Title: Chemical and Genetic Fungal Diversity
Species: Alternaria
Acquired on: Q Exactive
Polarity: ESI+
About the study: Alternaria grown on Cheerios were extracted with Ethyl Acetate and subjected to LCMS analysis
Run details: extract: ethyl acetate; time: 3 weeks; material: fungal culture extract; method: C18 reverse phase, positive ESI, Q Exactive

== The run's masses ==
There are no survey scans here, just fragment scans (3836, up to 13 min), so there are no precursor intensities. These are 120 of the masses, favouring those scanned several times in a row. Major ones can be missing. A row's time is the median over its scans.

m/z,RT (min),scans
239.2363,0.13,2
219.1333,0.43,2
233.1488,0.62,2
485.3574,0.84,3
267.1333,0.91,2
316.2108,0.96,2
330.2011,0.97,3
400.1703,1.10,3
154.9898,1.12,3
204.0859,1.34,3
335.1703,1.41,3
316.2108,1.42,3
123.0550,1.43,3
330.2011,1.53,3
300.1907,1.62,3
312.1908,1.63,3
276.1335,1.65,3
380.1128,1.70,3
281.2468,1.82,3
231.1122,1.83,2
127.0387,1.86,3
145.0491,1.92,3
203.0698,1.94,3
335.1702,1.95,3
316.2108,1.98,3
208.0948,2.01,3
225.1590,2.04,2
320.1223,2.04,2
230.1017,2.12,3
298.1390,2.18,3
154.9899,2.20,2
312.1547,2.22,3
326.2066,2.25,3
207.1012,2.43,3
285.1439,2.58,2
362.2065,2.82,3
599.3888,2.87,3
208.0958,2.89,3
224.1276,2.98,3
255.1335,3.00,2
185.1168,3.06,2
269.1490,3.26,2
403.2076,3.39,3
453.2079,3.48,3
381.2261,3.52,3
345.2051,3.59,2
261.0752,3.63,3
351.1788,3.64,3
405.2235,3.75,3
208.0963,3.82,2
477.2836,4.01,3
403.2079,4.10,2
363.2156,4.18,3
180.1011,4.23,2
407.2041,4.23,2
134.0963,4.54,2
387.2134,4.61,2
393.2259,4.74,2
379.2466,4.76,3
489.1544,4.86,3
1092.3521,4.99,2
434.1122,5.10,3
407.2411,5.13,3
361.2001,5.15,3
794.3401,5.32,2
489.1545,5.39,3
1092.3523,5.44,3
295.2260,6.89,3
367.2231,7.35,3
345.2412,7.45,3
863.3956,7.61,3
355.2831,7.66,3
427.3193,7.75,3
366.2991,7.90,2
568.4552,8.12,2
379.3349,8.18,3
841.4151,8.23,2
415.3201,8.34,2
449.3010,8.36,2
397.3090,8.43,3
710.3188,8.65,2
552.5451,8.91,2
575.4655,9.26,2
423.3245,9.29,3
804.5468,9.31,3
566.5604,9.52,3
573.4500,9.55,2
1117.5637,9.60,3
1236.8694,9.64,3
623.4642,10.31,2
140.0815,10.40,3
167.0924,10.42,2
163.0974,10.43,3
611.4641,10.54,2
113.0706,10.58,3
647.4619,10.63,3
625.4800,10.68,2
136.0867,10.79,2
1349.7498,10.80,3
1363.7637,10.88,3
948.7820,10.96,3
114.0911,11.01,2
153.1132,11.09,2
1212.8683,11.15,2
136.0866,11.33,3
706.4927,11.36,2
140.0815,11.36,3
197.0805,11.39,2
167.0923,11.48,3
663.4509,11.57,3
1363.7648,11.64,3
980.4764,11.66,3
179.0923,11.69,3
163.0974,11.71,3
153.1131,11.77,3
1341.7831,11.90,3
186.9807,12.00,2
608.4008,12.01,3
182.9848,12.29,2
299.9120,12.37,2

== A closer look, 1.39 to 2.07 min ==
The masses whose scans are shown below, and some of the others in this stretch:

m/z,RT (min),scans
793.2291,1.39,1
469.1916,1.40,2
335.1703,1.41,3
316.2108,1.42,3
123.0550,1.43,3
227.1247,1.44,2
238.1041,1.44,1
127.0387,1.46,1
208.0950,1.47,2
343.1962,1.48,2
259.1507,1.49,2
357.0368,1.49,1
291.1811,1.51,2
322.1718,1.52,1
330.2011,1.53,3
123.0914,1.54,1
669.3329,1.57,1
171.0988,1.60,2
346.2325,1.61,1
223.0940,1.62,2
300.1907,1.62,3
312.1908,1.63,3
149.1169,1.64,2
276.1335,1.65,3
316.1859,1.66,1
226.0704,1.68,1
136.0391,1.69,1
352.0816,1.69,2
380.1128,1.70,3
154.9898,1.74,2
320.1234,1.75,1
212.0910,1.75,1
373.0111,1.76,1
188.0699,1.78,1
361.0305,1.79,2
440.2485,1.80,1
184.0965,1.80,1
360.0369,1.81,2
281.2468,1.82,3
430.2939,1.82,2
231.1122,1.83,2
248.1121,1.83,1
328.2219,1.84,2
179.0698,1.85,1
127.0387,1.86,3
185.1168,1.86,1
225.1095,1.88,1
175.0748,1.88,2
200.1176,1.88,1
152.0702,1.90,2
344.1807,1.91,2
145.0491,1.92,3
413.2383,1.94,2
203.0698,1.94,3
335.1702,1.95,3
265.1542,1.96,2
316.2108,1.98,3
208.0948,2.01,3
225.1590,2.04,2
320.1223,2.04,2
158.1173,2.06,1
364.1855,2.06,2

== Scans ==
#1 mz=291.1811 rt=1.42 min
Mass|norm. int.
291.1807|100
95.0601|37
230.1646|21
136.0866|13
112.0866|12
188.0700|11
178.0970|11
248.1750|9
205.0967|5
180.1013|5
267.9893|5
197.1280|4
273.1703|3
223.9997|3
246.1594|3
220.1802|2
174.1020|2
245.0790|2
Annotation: Best ion formula, uncertain: C15H23N4O2+. Confidence 0.76.
Annotated peaks:
  95.0601: C5H7N2+
  112.0866: C5H10N3+
  136.0866: C7H10N3+
  174.1020: C10H12N3+
  178.0970: C9H12N3O+
  180.1013: C10H14NO2+
  188.0700: C11H10NO2+
  197.1280: C10H17N2O2+ (C5H6N2 lost)
  205.0967: C11H13N2O2+ (C4H10N2 lost)
  220.1802: C13H22N3+ (C2HNO2 lost)
  230.1646: C14H20N3+ (CH3NO2 lost)
  246.1594: C14H20N3O+ (CH3NO lost)
  248.1750: C14H22N3O+ (HNCO lost)
  273.1703: C15H21N4O+ (H2O lost)
  291.1807: C15H23N4O2+ precursor

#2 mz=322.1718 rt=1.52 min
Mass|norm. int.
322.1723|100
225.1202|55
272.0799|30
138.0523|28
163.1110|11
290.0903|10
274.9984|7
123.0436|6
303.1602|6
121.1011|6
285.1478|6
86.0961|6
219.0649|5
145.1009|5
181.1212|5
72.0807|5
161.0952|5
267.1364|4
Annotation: By mass alone: 163.1110 C11H15O+, 123.0436 C7H7O2+, 121.1011 C9H13+, 86.0961 C5H12N+, 72.0807 C4H10N+.

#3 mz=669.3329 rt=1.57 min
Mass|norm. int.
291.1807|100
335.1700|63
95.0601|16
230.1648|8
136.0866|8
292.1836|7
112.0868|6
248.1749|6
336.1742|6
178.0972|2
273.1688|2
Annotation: The ion at 335.1700 would be the monomer if this is a proton-bound dimer. By mass alone: 136.0866 C7H10N3+, 112.0868 C5H10N3+, 95.0601 C5H7N2+.

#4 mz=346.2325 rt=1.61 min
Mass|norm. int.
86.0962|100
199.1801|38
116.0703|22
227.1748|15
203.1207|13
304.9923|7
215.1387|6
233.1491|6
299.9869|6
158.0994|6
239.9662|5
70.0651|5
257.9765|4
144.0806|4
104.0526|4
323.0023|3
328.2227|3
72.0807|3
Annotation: Likely formula C16H31N3O5 ([M+H]+, ion C16H32N3O5+). Confidence 0.94. Class: Polypeptides.
Annotated peaks:
  70.0651: C4H8N+
  86.0962: C5H12N+
  116.0703: C5H10NO2+
  144.0806: C10H10N+
  199.1801: C11H23N2O+
  215.1387: C10H19N2O3+
  227.1748: C12H23N2O2+
  233.1491: C10H21N2O4+

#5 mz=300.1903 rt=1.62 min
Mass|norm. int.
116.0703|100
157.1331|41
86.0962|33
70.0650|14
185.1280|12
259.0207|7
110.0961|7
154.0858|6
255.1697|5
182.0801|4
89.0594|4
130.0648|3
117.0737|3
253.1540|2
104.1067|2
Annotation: Likely formula C14H25N3O4 ([M+H]+, ion C14H26N3O4+). Confidence 0.98. Class: Carboxylic acids and derivatives.
Candidates for C14H25N3O4 [M+H]+, with the chance of each:
  Ala-Ile-Pro, CCC(C)C(NC(=O)C(C)N)C(=O)N1CCCC1C(=O)O, p=0.11
  Ala-Leu-Pro, CC(C)CC(NC(=O)C(C)N)C(=O)N1CCCC1C(=O)O, p=0.09
  not listed, p=0.80
Annotated peaks:
  70.0650: C4H8N+
  86.0962: C5H12N+
  110.0961: C7H12N+
  116.0703: C5H10NO2+
  154.0858: C8H12NO2+
  157.1331: C8H17N2O+
  182.0801: C9H12NO3+
  185.1280: C9H17N2O2+
  255.1697: C13H23N2O3+ (CH3NO lost)

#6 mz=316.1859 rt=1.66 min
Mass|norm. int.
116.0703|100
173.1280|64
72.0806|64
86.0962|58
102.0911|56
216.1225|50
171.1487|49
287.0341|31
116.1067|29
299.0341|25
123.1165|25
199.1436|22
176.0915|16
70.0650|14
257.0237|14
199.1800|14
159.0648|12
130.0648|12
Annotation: Likely formula C14H25N3O5 ([M+H]+, ion C14H26N3O5+). Confidence 0.99.
Candidates for C14H25N3O5 [M+H]+, with the chance of each:
  Ser-Leu-Pro, CC(C)CC(NC(=O)C(N)CO)C(=O)N1CCCC1C(=O)O, p=0.13
  Leu-Ser-Pro, CC(C)CC(N)C(=O)NC(CO)C(=O)N1CCCC1C(=O)O, p=0.07
  Ser-Ile-Pro, CCC(C)C(NC(=O)C(N)CO)C(=O)N1CCCC1C(=O)O, p=0.07
  Thr-Val-Pro, CC(C)C(NC(=O)C(N)C(C)O)C(=O)N1CCCC1C(=O)O, p=0.03
  Ile-Ser-Pro, CCC(C)C(N)C(=O)NC(CO)C(=O)N1CCCC1C(=O)O, p=0.03
  not listed, p=0.67
Annotated peaks:
  70.0650: C4H8N+
  72.0806: C4H10N+
  86.0962: C5H12N+
  102.0911: C5H12NO+
  116.0703: C5H10NO2+
  116.1067: C6H14NO+
  123.1165: C9H15+
  130.0648: C9H8N+
  159.0648: C7H11O4+
  171.1487: C9H19N2O+
  173.1280: C8H17N2O2+
  176.0915: C7H14NO4+
  199.1436: C10H19N2O2+
  199.1800: C11H23N2O+
  216.1225: C10H18NO4+

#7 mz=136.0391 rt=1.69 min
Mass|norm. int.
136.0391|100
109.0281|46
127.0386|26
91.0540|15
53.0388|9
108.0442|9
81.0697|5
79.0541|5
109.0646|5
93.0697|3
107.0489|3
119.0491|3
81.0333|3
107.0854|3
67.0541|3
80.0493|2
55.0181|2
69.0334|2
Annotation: The ion is C7H6NO2+. Confidence 0.98.
Annotated peaks:
  53.0388: C4H5+ (C3HNO2 lost)
  55.0181: C3H3O+ (C4H3NO lost)
  69.0334: C4H5O+ (C3HNO lost)
  80.0493: C5H6N+ (C2O2 lost)
  81.0333: C5H5O+ (C2HNO lost)
  108.0442: C6H6NO+ (CO lost)
  109.0281: C6H5O2+ (HCN lost)
  136.0391: C7H6NO2+ precursor

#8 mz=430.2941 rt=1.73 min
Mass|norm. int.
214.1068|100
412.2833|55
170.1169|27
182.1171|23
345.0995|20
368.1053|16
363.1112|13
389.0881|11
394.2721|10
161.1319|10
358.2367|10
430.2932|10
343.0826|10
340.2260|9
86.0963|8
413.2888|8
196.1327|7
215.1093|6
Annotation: C26H39NO4, [M+H]+: CCC(C)c1c(O)c(C(=O)C2C3C(C)CC(C)CC3C=CC2C2(C)OC2C)c(O)n1C or an isomer (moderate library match).
Annotated peaks:
  161.1319: C12H17+
  170.1169: C9H16NO2+
  182.1171: C10H16NO2+
  196.1327: C11H18NO2+
  214.1068: C10H16NO4+
  340.2260: C22H30NO2+ (C4H10O2 lost)
  358.2367: C22H32NO3+ (C4H8O lost)
  394.2721: C26H36NO2+ (2 H2O lost)
  412.2833: C26H38NO3+ (H2O lost)
  430.2932: C26H40NO4+ precursor

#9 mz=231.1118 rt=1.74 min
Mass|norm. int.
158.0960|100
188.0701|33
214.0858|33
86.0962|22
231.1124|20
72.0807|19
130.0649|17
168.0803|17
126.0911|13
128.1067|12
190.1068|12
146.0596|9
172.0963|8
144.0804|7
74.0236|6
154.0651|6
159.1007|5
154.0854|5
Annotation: Formula C13H14N2O2, ion [M+H]+. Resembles Tetrahydroharman-3-carboxylic acid (c1cccc2[nH]c3c(c12)CC(C(=O)O)NC3C) but not peak for peak; possibly an isomer. Class: Alkaloids and derivatives > Harmala alkaloids.
Annotated peaks:
  74.0236: C2H4NO2+
  130.0649: C9H8N+
  144.0804: C10H10N+ (C3H5NO2 lost)
  146.0596: C9H8NO+ (C4H7NO lost)
  154.0651: C11H8N+ (C2H7NO2 lost)
  158.0960: C11H12N+ (C2H3NO2 lost)
  168.0803: C12H10N+ (CH5NO2 lost)
  188.0701: C11H10NO2+ (C2H5N lost)
  214.0858: C13H12NO2+ (NH3 lost)
  231.1124: C13H15N2O2+ precursor

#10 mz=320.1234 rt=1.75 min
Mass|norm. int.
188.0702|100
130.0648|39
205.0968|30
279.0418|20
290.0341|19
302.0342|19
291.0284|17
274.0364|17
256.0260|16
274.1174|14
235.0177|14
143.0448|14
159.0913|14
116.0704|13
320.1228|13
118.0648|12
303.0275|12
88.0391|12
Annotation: Likely formula C15H17N3O5 ([M+H]+, ion C15H18N3O5+). Confidence 0.95. Class: Carboxylic acids and derivatives.
Candidates for C15H17N3O5 [M+H]+, with the chance of each:
  aspartyltryptophan, NC(CC(=O)O)C(=O)NC(Cc1c[nH]c2ccccc12)C(=O)O, p=0.38
  NC(CC(=O)NC(Cc1c[nH]c2ccccc12)C(=O)O)C(=O)O, p=0.05
  O=C(CCC(=O)NC(Cc1c[nH]c2ccccc12)C(=O)O)NO, p=0.05
  not listed, p=0.52
Annotated peaks:
  88.0391: C3H6NO2+
  116.0704: C5H10NO2+
  118.0648: C8H8N+
  130.0648: C9H8N+
  143.0448: C5H7N2O3+
  159.0913: C10H11N2+
  188.0702: C11H10NO2+
  205.0968: C11H13N2O2+
  274.1174: C14H16N3O3+ (CH2O2 lost)
  320.1228: C15H18N3O5+ precursor

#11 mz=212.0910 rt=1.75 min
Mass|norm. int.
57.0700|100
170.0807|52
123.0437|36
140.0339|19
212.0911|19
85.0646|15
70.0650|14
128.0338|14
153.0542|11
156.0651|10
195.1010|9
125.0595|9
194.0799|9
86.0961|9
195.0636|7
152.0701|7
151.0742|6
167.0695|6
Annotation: The ion is C10H14NO4+. Confidence 1.00.
Annotated peaks:
  57.0700: C4H9+
  70.0650: C4H8N+
  85.0646: C5H9O+
  123.0437: C7H7O2+ (C3H7NO2 lost)
  125.0595: C7H9O2+ (C3H5NO2 lost)
  128.0338: C5H6NO3+ (C5H8O lost)
  140.0339: C6H6NO3+ (C4H8O lost)
  151.0742: C9H11O2+ (CH3NO2 lost)
  152.0701: C8H10NO2+ (C2H4O2 lost)
  153.0542: C8H9O3+ (C2H5NO lost)
  156.0651: C7H10NO3+ (C3H4O lost)
  167.0695: C9H11O3+ (CH3NO lost)
  170.0807: C8H12NO3+ (C2H2O lost)
  194.0799: C10H12NO3+ (H2O lost)
  212.0911: C10H14NO4+ precursor

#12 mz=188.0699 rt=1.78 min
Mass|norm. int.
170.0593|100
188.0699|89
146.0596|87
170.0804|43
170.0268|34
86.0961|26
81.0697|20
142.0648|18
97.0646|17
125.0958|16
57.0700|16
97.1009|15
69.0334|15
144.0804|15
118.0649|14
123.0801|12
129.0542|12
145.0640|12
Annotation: The ion is C11H10NO2+. May be an in-source fragment. Confidence 1.00.
Annotated peaks:
  69.0334: C4H5O+
  118.0649: C8H8N+ (C3H2O2 lost)
  142.0648: C10H8N+ (CH2O2 lost)
  144.0804: C10H10N+ (CO2 lost)
  145.0640: C10H9O+ (HNCO lost)
  146.0596: C9H8NO+ (C2H2O lost)
  170.0593: C11H8NO+ (H2O lost)
  188.0699: C11H10NO2+ precursor

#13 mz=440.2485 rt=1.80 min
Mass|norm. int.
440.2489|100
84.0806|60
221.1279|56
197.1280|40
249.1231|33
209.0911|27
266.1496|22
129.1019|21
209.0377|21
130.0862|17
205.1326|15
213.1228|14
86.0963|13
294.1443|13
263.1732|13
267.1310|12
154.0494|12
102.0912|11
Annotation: Best ion formula, uncertain: C20H34N5O6+. This spectrum alone may not be enough to confirm it. Confidence 0.69.
Candidates for C20H33N5O6 [M+H]+, with the chance of each:
  CC(NC(=O)C1CCCN1C(=O)CNC(=O)C(NC(=O)C1CCCN1)C(C)C)C(=O)O (in silico), p=0.10
  not listed, p=0.90
Annotated peaks:
  84.0806: C5H10N+
  86.0963: C5H12N+
  102.0912: C5H12NO+
  129.1019: C6H13N2O+
  130.0862: C6H12NO2+
  154.0494: C7H8NO3+
  197.1280: C10H17N2O2+
  205.1326: C12H17N2O+
  209.0911: C10H13N2O3+
  213.1228: C10H17N2O3+
  221.1279: C12H17N2O2+
  249.1231: C13H17N2O3+
  263.1732: C13H21N5O+•
  266.1496: C13H20N3O3+
  267.1310: C11H17N5O3+•
  294.1443: C14H20N3O4+
  440.2489: C20H34N5O6+ precursor

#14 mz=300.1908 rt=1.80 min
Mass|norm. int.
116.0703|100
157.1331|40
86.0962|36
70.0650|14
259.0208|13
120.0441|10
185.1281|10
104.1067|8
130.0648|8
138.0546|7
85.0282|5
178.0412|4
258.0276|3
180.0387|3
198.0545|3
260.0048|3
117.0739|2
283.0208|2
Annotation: Likely formula C14H25N3O4 ([M+H]+, ion C14H26N3O4+). Confidence 0.96. Class: Carboxylic acids and derivatives.
Candidates for C14H25N3O4 [M+H]+, with the chance of each:
  Ala-Ile-Pro, CCC(C)C(NC(=O)C(C)N)C(=O)N1CCCC1C(=O)O, p=0.11
  Ala-Leu-Pro, CC(C)CC(NC(=O)C(C)N)C(=O)N1CCCC1C(=O)O, p=0.09
  not listed, p=0.80
Annotated peaks:
  70.0650: C4H8N+
  85.0282: C4H5O2+
  86.0962: C5H12N+
  104.1067: C5H14NO+
  116.0703: C5H10NO2+
  120.0441: C7H6NO+
  130.0648: C9H8N+
  138.0546: C7H8NO2+
  157.1331: C8H17N2O+
  185.1281: C9H17N2O2+

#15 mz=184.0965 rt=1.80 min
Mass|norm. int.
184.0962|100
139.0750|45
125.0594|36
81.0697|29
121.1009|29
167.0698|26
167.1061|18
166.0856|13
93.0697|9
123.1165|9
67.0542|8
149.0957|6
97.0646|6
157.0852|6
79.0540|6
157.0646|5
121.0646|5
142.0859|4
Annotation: Likely formula C9H13NO3 ([M+H]+, ion C9H14NO3+). Confidence 0.93.
Candidates for C9H13NO3 [M+H]+, with the chance of each:
  3-Aipta, CC(=O)C1=C(O)C(C(C)C)NC1=O, p=0.20
  not listed, p=0.80
Annotated peaks:
  67.0542: C5H7+
  79.0540: C6H7+
  81.0697: C6H9+
  93.0697: C7H9+ (C2H5NO3 lost)
  97.0646: C6H9O+ (C3H5NO2 lost)
  121.0646: C8H9O+ (CH5NO2 lost)
  125.0594: C7H9O2+ (C2H5NO lost)
  139.0750: C8H11O2+ (CH3NO lost)
  142.0859: C7H12NO2+ (C2H2O lost)
  157.0852: C8H13O3+ (HCN lost)
  166.0856: C9H12NO2+ (H2O lost)
  167.0698: C9H11O3+ (NH3 lost)
  184.0962: C9H14NO3+ precursor

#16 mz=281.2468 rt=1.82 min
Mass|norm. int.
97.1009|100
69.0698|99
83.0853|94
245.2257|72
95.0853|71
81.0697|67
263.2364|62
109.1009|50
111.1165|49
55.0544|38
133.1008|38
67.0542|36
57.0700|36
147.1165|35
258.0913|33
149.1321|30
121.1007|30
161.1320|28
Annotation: The ion is C18H33O2+. Confidence 1.00. Class: Fatty Acyls.
Annotated peaks:
  55.0544: C4H7+
  57.0700: C4H9+
  67.0542: C5H7+
  69.0698: C5H9+
  81.0697: C6H9+
  83.0853: C6H11+
  95.0853: C7H11+
  97.1009: C7H13+
  109.1009: C8H13+
  111.1165: C8H15+
  121.1007: C9H13+
  133.1008: C10H13+
  147.1165: C11H15+
  149.1321: C11H17+
  245.2257: C18H29+ (2 H2O lost)
  263.2364: C18H31O+ (H2O lost)

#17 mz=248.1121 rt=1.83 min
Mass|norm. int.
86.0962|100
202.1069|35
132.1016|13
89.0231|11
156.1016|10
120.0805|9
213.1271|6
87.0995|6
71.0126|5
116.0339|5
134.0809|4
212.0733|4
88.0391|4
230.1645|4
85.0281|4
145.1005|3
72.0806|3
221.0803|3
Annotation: Likely formula C10H17NO6 ([M+H]+, ion C10H18NO6+). Confidence 0.94.
Candidates for C10H17NO6 [M+H]+, with the chance of each:
  CCC(C)C(NC(=O)CC(O)C(=O)O)C(=O)O, p=0.37
  not listed, p=0.63
Annotated peaks:
  71.0126: C3H3O2+
  86.0962: C5H12N+
  89.0231: C3H5O3+
  116.0339: C4H6NO3+
  120.0805: C8H10N+
  132.1016: C6H14NO2+
  134.0809: C5H12NO3+
  156.1016: C8H14NO2+ (C2H4O4 lost)
  202.1069: C9H16NO4+ (CH2O2 lost)

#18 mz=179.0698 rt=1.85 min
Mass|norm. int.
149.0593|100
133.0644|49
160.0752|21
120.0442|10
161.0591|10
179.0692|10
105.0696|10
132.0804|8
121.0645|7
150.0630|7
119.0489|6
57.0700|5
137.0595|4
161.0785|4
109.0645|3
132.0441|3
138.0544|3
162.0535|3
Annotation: Likely formula C10H10O3 ([M+H]+, ion C10H11O3+). Confidence 0.81.
Annotated peaks:
  105.0696: C8H9+ (C2H2O3 lost)
  119.0489: C8H7O+ (C2H4O2 lost)
  121.0645: C8H9O+ (C2H2O2 lost)
  133.0644: C9H9O+ (CH2O2 lost)
  137.0595: C8H9O2+ (C2H2O lost)
  149.0593: C9H9O2+ (CH2O lost)
  161.0591: C10H9O2+ (H2O lost)
  179.0692: C10H11O3+ precursor

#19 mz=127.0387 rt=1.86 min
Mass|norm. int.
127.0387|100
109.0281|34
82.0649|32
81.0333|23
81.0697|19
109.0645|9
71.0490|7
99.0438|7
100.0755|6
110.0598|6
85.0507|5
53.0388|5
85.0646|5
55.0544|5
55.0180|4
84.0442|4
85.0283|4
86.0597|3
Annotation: The ion is C6H7O3+. Confidence 1.00.
Annotated peaks:
  53.0388: C4H5+ (C2H2O3 lost)
  55.0180: C3H3O+ (C3H4O2 lost)
  55.0544: C4H7+ (C2O3 lost)
  71.0490: C4H7O+ (C2O2 lost)
  81.0333: C5H5O+ (CH2O2 lost)
  85.0283: C4H5O2+ (C2H2O lost)
  99.0438: C5H7O2+ (CO lost)
  109.0281: C6H5O2+ (H2O lost)
  127.0387: C6H7O3+ precursor

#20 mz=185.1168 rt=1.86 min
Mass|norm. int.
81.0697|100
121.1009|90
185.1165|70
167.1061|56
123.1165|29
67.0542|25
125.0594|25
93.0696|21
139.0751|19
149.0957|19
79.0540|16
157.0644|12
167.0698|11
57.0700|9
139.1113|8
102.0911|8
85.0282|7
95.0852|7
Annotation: Likely formula C10H16O3 ([M+H]+, ion C10H17O3+). Confidence 0.93.
Annotated peaks:
  57.0700: C4H9+
  67.0542: C5H7+
  79.0540: C6H7+
  81.0697: C6H9+
  85.0282: C4H5O2+
  93.0696: C7H9+ (C3H8O3 lost)
  95.0852: C7H11+ (C3H6O3 lost)
  121.1009: C9H13+ (CH2O2 + H2O lost)
  123.1165: C9H15+ (CH2O3 lost)
  125.0594: C7H9O2+ (C3H8O lost)
  139.0751: C8H11O2+ (C2H6O lost)
  139.1113: C9H15O+ (CH2O2 lost)
  149.0957: C10H13O+ (2 H2O lost)
  167.1061: C10H15O2+ (H2O lost)
  185.1165: C10H17O3+ precursor

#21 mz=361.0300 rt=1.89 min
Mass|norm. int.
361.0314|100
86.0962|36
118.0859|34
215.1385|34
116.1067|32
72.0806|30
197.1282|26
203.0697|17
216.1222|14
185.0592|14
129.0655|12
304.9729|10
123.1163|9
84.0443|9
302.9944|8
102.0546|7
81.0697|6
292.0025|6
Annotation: By mass alone: 129.0655 C5H9N2O2+, 123.1163 C9H15+, 118.0859 C5H12NO2+, 116.1067 C6H14NO+, 102.0546 C4H8NO2+, 86.0962 C5H12N+, 84.0443 C4H6NO+, 81.0697 C6H9+, 72.0806 C4H10N+. Commonly read as 86.0962 (leucine or isoleucine immonium), 84.0443 (glutamate or glutamine fragment), though other structures fit.

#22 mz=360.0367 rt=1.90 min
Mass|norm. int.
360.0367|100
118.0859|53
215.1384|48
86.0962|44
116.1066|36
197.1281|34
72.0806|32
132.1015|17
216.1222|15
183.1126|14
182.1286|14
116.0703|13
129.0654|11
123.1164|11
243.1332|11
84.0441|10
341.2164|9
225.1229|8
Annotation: By mass alone: 132.1015 C6H14NO2+, 129.0654 C5H9N2O2+, 123.1164 C9H15+, 118.0859 C5H12NO2+, 116.1066 C6H14NO+, 116.0703 C5H10NO2+, 86.0962 C5H12N+, 84.0441 C4H6NO+, 72.0806 C4H10N+. Commonly read as 86.0962 (leucine or isoleucine immonium), 84.0441 (glutamate or glutamine fragment), though other structures fit.

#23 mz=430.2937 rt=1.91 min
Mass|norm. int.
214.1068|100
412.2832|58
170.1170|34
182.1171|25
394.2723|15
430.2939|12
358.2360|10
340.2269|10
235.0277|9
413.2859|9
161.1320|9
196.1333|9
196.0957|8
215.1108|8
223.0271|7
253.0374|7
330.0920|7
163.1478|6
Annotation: Level 3: C26H39NO4 | [M+H]+ | CCC(C)c1c(O)c(C(=O)C2C3C(C)CC(C)CC3C=CC2C2(C)OC2C)c(O)n1C or isomer.
Annotated peaks:
  161.1320: C12H17+
  163.1478: C12H19+
  170.1170: C9H16NO2+
  182.1171: C10H16NO2+
  196.0957: C10H14NO3+
  196.1333: C11H18NO2+
  214.1068: C10H16NO4+
  340.2269: C22H30NO2+ (C4H10O2 lost)
  358.2360: C22H32NO3+ (C4H8O lost)
  394.2723: C26H36NO2+ (2 H2O lost)
  412.2832: C26H38NO3+ (H2O lost)
  430.2939: C26H40NO4+ precursor

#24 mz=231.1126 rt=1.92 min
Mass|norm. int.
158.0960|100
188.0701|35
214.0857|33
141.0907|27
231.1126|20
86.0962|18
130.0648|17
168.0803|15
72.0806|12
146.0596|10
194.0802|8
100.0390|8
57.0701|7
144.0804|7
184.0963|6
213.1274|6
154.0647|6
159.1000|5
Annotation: Tentative: Tetrahydroharman-3-carboxylic acid (C13H14N2O2, [M+H]+), CC1NC(C(=O)O)Cc2c1[nH]c1ccccc21, or a close isomer. Compound class: Alkaloids and derivatives / Harmala alkaloids.
Annotated peaks:
  130.0648: C9H8N+
  144.0804: C10H10N+ (C3H5NO2 lost)
  146.0596: C9H8NO+ (C4H7NO lost)
  154.0647: C11H8N+ (C2H7NO2 lost)
  158.0960: C11H12N+ (C2H3NO2 lost)
  168.0803: C12H10N+ (CH5NO2 lost)
  188.0701: C11H10NO2+ (C2H5N lost)
  214.0857: C13H12NO2+ (NH3 lost)
  231.1126: C13H15N2O2+ precursor

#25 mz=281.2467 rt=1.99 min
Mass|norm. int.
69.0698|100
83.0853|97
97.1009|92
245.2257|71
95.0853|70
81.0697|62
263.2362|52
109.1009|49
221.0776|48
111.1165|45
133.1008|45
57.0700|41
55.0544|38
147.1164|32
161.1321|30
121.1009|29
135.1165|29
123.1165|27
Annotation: The ion is C18H33O2+. Confidence 1.00.
Annotated peaks:
  55.0544: C4H7+
  57.0700: C4H9+
  69.0698: C5H9+
  81.0697: C6H9+
  83.0853: C6H11+
  95.0853: C7H11+
  97.1009: C7H13+
  109.1009: C8H13+
  111.1165: C8H15+
  121.1009: C9H13+
  123.1165: C9H15+
  133.1008: C10H13+
  135.1165: C10H15+
  147.1164: C11H15+
  245.2257: C18H29+ (2 H2O lost)
  263.2362: C18H31O+ (H2O lost)

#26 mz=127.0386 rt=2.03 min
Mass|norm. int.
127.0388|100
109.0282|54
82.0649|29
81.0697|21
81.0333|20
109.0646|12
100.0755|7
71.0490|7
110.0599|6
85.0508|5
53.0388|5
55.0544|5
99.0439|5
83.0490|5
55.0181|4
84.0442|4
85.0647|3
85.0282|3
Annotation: The ion is C6H7O3+. Confidence 1.00.
Annotated peaks:
  53.0388: C4H5+ (C2H2O3 lost)
  55.0181: C3H3O+ (C3H4O2 lost)
  55.0544: C4H7+ (C2O3 lost)
  71.0490: C4H7O+ (C2O2 lost)
  81.0333: C5H5O+ (CH2O2 lost)
  83.0490: C5H7O+ (CO2 lost)
  85.0282: C4H5O2+ (C2H2O lost)
  99.0439: C5H7O2+ (CO lost)
  109.0282: C6H5O2+ (H2O lost)
  127.0388: C6H7O3+ precursor

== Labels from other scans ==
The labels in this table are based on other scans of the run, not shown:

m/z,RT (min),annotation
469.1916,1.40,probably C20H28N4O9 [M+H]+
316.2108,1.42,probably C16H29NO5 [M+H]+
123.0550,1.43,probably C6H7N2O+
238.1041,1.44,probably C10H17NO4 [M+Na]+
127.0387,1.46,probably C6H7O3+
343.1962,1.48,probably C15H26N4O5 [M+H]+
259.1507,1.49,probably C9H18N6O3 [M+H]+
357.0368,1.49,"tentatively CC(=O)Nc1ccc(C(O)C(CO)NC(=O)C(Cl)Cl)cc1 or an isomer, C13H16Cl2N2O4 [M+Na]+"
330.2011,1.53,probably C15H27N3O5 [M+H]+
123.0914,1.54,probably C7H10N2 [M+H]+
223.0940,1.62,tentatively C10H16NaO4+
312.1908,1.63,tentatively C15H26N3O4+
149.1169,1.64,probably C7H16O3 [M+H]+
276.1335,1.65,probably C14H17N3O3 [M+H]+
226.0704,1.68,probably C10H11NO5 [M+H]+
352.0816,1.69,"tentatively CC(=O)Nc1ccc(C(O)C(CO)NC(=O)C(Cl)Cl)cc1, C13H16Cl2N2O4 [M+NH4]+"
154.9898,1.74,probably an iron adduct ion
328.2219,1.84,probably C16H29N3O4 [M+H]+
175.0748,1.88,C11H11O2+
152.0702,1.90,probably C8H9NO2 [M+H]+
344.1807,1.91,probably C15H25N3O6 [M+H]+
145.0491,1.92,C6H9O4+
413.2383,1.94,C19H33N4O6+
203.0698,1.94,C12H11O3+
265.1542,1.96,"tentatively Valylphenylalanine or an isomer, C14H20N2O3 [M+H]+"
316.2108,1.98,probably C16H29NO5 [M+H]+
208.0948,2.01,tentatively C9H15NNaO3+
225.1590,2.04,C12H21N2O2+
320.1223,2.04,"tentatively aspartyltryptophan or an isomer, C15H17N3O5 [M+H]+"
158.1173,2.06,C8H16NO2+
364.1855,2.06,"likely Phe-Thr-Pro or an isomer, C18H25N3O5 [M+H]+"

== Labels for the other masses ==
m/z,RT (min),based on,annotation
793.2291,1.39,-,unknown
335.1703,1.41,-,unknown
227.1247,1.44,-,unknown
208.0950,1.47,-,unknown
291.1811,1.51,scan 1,tentatively C15H23N4O2+
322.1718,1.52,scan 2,unknown
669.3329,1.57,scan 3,unknown
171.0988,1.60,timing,probably [M+Na]+ of the molecule that gives 149.1169 (C7H16O3)
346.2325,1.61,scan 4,probably C16H31N3O5 [M+H]+
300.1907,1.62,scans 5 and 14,probably C14H25N3O4 [M+H]+
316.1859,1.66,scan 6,probably C14H25N3O5 [M+H]+
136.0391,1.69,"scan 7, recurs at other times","C7H6NO2+ (perhaps background, or a peak's tail)"
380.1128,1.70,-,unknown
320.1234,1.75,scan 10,probably C15H17N3O5 [M+H]+
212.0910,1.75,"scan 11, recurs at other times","C10H14NO4+ (perhaps background, or a peak's tail)"
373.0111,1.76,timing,probably [M+K]+ of the molecule that gives 352.0816 (tentatively CC(=O)Nc1ccc(C(O)C(CO)NC(=O)C(Cl)Cl)cc1)
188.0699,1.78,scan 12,C11H10NO2+
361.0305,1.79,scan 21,unknown
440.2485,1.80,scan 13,tentatively C20H34N5O6+
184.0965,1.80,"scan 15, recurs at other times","probably C9H13NO3 [M+H]+ (perhaps background, or a peak's tail)"
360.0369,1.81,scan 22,unknown
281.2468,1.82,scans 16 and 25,C18H33O2+
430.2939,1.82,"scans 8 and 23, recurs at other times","tentatively CCC(C)c1c(O)c(C(=O)C2C3C(C)CC(C)CC3C=CC2C2(C)OC2C)c(O)n1C or an isomer, C26H39NO4 [M+H]+ (perhaps background, or a peak's tail)"
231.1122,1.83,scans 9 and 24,"tentatively Tetrahydroharman-3-carboxylic acid or an isomer, C13H14N2O2 [M+H]+"
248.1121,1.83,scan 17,probably C10H17NO6 [M+H]+
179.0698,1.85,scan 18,probably C10H10O3 [M+H]+
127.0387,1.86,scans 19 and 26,C6H7O3+
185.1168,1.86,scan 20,probably C10H16O3 [M+H]+
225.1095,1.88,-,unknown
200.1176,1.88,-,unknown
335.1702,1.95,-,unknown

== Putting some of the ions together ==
- At 1.64 min, 2 masses probably come from one molecule, C7H16O3: 149.1169 [M+H]+ and 171.0988 [M+Na]+.
- At 1.69 min, 2 masses probably come from one molecule, tentatively CC(=O)Nc1ccc(C(O)C(CO)NC(=O)C(Cl)Cl)cc1 (C13H16Cl2N2O4): 352.0816 [M+NH4]+ and 373.0111 [M+K]+.